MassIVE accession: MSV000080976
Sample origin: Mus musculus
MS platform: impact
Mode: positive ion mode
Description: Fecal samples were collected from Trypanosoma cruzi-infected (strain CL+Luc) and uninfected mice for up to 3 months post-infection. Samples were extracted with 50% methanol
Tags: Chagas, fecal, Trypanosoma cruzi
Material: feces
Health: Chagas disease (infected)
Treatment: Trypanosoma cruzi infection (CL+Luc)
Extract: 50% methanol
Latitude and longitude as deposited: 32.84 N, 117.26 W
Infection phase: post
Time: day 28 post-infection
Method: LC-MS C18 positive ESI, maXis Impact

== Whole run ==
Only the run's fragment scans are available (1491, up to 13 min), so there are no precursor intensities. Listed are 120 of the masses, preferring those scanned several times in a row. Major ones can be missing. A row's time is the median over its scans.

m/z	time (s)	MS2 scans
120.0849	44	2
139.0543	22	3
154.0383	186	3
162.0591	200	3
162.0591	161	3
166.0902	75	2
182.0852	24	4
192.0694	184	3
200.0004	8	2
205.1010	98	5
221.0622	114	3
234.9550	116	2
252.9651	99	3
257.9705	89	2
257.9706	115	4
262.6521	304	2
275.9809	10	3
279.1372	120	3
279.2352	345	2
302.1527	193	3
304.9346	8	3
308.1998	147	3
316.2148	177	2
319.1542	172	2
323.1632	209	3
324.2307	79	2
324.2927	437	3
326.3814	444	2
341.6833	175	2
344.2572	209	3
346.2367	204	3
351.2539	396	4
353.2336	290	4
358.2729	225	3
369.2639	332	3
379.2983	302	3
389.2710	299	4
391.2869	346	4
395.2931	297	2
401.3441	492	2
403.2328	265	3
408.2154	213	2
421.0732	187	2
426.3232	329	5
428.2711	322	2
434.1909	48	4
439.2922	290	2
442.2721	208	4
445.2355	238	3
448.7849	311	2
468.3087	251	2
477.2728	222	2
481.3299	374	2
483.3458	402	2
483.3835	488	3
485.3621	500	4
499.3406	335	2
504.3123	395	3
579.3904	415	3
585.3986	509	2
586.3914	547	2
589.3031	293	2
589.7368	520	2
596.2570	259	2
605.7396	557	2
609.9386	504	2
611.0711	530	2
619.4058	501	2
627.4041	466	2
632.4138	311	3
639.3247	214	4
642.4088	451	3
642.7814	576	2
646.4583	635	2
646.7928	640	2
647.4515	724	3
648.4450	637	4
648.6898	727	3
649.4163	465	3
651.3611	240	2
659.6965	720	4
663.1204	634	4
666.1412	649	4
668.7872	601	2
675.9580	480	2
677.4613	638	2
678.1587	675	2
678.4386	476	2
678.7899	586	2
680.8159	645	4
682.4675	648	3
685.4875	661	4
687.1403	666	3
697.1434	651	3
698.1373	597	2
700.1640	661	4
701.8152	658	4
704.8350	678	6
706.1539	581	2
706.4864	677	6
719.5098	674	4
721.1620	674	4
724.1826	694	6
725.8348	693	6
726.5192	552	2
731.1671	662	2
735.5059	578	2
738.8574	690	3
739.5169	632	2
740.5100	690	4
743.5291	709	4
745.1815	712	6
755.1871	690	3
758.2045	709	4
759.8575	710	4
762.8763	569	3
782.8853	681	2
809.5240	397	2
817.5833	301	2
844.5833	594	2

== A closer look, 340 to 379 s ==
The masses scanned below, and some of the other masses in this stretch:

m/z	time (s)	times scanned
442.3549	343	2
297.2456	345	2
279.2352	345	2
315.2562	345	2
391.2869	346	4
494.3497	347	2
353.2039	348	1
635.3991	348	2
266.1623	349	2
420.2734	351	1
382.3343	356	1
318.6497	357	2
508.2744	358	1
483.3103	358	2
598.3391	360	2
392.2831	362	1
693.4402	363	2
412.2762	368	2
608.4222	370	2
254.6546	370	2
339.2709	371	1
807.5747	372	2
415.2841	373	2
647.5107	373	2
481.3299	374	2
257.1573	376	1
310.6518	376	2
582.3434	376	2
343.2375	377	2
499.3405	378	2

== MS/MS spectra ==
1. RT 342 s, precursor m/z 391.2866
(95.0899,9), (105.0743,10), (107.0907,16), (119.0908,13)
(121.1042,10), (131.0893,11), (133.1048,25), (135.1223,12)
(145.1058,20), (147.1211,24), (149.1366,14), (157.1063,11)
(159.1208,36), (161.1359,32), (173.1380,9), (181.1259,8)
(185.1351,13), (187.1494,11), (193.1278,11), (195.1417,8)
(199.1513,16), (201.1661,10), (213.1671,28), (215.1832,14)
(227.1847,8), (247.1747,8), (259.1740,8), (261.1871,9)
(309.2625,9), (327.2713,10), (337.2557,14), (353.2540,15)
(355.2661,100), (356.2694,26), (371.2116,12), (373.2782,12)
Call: The ion is C24H39O4+. A better scan would help confirm this.

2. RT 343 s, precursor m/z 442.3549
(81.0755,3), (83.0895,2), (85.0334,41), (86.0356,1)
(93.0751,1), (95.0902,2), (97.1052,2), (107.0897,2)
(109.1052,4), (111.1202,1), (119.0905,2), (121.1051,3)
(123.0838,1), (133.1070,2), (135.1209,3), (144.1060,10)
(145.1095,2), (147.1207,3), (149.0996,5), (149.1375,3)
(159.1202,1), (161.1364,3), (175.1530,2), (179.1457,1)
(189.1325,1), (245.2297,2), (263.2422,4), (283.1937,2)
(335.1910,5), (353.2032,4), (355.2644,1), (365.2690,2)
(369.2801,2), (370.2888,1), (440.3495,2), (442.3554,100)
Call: Tentative composition C25H48NO5+.

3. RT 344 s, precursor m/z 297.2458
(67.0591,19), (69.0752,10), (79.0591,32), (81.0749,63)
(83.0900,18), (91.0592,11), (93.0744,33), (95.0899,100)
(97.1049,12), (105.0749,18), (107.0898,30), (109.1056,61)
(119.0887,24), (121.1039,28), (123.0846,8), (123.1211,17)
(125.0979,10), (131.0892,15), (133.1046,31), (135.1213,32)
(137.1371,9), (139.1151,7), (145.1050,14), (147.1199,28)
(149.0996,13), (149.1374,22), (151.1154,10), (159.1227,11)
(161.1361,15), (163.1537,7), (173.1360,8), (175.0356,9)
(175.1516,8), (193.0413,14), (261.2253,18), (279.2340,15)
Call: Tentative composition C18H33O3+. Much of the strong signal is not assigned to this ion.

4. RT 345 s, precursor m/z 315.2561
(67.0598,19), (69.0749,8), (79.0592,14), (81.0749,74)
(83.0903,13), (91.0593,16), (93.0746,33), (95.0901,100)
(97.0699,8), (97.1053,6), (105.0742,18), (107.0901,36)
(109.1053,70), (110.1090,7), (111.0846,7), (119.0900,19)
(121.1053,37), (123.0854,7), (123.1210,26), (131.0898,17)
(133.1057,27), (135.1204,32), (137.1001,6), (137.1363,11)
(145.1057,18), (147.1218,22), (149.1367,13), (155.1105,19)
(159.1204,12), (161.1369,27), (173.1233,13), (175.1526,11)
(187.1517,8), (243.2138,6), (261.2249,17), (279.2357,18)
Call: Likely formula C18H34O4 ([M+H]+, ion C18H35O4+). Much of the strong signal is not assigned to this ion.

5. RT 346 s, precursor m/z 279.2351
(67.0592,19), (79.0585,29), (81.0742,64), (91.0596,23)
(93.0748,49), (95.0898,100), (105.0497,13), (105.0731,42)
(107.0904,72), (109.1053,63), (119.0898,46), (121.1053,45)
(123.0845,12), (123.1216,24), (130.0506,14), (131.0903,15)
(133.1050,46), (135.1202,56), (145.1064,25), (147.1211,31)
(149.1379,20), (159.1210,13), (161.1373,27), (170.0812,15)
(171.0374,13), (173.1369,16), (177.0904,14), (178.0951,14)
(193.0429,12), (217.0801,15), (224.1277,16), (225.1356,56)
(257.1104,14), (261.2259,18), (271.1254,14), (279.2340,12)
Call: Elutes with scan 4, and together they fit one molecule, C18H34O4, as [M+H]+ there and [M+H-2H2O]+ here. That would make the ion C18H31O2+.

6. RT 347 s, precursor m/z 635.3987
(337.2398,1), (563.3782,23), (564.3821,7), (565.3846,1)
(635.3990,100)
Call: Likely formula C30H60O12 ([M+Na]+, ion C30H60NaO12+). This ion alone may not settle the call.

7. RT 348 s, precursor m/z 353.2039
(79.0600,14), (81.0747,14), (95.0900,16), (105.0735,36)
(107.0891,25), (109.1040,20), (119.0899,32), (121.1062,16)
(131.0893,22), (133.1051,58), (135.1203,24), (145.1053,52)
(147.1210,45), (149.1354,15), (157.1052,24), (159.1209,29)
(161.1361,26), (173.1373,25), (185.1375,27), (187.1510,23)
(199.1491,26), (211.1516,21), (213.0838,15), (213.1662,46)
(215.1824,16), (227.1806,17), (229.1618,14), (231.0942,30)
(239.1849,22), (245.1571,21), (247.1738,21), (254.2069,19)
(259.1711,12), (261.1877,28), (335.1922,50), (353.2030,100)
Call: Losses from the precursor: H2O to 335.1922, C6H12O6 to 173.1373. Formula: undetermined. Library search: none.

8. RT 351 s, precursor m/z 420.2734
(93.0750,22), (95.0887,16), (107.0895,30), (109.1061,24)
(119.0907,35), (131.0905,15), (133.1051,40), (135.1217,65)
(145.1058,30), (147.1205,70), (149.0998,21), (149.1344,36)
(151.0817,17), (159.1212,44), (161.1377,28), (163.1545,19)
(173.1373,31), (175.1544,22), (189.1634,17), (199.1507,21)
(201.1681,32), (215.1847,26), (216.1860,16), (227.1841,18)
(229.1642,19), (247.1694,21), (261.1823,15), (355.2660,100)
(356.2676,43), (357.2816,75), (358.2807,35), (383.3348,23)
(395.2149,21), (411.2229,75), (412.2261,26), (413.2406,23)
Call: Formula: undetermined. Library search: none.

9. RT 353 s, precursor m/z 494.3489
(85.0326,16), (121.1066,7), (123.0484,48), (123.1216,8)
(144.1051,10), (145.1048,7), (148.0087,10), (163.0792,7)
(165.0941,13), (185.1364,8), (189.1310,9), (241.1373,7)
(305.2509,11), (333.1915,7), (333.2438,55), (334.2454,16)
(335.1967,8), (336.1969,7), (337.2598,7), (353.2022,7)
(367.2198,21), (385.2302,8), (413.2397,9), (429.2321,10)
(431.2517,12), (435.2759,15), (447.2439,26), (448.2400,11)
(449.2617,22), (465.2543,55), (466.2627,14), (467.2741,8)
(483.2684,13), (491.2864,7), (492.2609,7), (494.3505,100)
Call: Tentative composition C28H48NO6+. Much of the strong signal is not assigned to this ion.

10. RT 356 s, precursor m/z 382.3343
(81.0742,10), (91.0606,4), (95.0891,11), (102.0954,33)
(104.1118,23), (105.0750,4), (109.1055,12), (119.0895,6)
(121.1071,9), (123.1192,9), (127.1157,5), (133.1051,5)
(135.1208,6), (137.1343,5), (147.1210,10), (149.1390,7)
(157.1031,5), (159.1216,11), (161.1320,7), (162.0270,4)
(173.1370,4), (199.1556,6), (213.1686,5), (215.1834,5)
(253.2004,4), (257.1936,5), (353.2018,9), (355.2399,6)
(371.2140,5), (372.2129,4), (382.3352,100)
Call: Tentative composition C23H44NO3+. Much of the strong signal is not assigned to this ion.

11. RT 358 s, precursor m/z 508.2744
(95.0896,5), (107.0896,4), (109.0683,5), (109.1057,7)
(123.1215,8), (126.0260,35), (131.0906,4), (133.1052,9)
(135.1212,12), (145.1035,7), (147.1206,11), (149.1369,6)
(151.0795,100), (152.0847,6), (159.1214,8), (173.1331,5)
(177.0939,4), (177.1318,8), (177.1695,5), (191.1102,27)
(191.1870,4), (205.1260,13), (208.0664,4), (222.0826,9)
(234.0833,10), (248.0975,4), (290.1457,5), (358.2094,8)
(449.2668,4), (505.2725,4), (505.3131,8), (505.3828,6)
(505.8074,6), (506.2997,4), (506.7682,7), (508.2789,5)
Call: Likely formula C27H41NO6S ([M+H]+, ion C27H42NO6S+). Class: Prenol lipids.
Peak formulas, by exact mass: 133.1052: C7H17S+; 147.1206: C8H19S+; 151.0795: C6H15O2S+; 159.1214: C9H19S+; 173.1331: C13H17+; 177.1318: C9H21OS+; 191.1102: C9H19O2S+; 222.0826: C8H16NO4S+; 234.0833: C9H16NO4S+; 248.0975: C10H18NO4S+; 290.1457: C13H24NO4S+; 358.2094: C18H32NO4S+; 508.2789: precursor
Chance of each structure for C27H41NO6S [M+H]+: CC(=CCCC1(C)CCc2cc(O)c(C)c(C)c2O1)CCC=C(C)CCC(=O)NCCS(=O)(=O)O (in silico) 0.21; not listed 0.79

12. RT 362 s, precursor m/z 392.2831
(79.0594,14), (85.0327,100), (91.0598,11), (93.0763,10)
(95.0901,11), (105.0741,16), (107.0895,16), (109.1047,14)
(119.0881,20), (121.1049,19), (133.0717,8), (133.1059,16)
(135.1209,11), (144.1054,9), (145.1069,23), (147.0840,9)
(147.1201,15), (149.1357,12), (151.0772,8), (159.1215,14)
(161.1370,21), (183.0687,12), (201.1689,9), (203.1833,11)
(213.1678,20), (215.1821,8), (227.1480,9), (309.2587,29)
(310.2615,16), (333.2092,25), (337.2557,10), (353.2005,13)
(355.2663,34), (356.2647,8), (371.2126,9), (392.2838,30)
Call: Tentative composition C23H38NO4+. A better scan would help confirm this. Much of the strong signal is not assigned to this ion.

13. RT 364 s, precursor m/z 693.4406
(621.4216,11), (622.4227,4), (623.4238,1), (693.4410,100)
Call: Likely formula C33H66O13 ([M+Na]+, ion C33H66NaO13+). This ion alone may not settle the call.

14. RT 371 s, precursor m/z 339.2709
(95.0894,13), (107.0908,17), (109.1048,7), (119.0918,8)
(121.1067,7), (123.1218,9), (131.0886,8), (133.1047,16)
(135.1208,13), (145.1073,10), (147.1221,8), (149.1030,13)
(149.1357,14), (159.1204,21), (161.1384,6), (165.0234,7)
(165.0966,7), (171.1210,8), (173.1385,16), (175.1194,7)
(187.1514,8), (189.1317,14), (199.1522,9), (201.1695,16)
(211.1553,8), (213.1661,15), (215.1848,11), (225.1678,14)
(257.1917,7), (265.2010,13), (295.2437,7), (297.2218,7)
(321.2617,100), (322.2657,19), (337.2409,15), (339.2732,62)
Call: The ion is C24H35O+. A better scan would help confirm this.

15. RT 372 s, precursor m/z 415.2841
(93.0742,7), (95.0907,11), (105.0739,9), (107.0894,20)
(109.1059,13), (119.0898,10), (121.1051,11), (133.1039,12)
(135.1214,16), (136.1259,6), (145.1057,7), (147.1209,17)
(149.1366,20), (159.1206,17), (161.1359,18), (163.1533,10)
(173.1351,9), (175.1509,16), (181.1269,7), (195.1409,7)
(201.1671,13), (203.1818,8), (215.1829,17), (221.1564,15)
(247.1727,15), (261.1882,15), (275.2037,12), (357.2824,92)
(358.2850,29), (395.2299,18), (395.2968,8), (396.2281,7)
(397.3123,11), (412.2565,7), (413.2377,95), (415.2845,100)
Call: The ion is C24H40NaO4+. A better scan would help confirm this.

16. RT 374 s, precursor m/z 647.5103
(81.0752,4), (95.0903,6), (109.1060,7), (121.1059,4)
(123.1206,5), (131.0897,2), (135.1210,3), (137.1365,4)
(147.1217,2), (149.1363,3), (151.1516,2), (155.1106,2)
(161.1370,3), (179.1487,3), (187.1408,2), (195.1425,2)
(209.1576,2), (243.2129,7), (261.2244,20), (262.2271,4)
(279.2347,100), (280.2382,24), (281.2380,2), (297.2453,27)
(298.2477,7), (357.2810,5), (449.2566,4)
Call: Tentative composition C36H71O9+.
Peak formulas, by exact mass: 243.2129: C18H27+; 261.2244: C18H29O+; 279.2347: C18H31O2+; 297.2453: C18H33O3+

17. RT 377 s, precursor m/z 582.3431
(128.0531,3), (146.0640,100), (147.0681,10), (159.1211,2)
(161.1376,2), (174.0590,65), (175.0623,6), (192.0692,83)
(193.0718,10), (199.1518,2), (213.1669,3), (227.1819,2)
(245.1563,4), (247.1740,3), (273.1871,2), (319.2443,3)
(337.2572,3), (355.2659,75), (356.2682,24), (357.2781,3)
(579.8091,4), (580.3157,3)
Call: The ion is C34H48NO7+. A better scan would help confirm this. Much of the strong signal is not assigned to this ion.

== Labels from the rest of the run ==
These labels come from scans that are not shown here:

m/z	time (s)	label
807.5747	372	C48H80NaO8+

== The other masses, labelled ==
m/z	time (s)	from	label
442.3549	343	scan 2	tentatively C25H48NO5+
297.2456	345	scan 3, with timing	probably [M+H-H2O]+ of the molecule that gives 315.2562 (C18H34O4)
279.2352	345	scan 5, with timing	probably [M+H-2H2O]+ of the molecule that gives 315.2562 (C18H34O4)
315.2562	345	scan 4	probably C18H34O4 [M+H]+ (the spectrum may be mixed)
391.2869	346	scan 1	probably C24H39O4+
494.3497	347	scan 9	tentatively C28H48NO6+ (the spectrum may be mixed)
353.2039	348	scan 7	unlabelled
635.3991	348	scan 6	probably C30H60O12 [M+Na]+
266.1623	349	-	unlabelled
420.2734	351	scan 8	unlabelled
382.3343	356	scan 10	tentatively C23H44NO3+ (the spectrum may be mixed)
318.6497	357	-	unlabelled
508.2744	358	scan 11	probably C27H41NO6S [M+H]+
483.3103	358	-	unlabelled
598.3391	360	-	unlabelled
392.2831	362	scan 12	tentatively C23H38NO4+ (the spectrum may be mixed)
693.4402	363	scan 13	probably C33H66O13 [M+Na]+
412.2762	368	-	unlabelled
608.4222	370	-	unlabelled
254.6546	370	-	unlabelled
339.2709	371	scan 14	probably C24H35O+
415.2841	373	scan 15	probably C24H40NaO4+
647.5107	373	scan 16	tentatively C36H71O9+
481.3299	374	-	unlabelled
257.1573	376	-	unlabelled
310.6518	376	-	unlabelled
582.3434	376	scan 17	probably C34H48NO7+ (the spectrum may be mixed)
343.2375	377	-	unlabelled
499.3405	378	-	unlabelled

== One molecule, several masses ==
- At 345 s, 3 masses probably come from one molecule, C18H34O4: 315.2562 [M+H]+, 297.2456 [M+H-H2O]+ and 279.2352 [M+H-2H2O]+.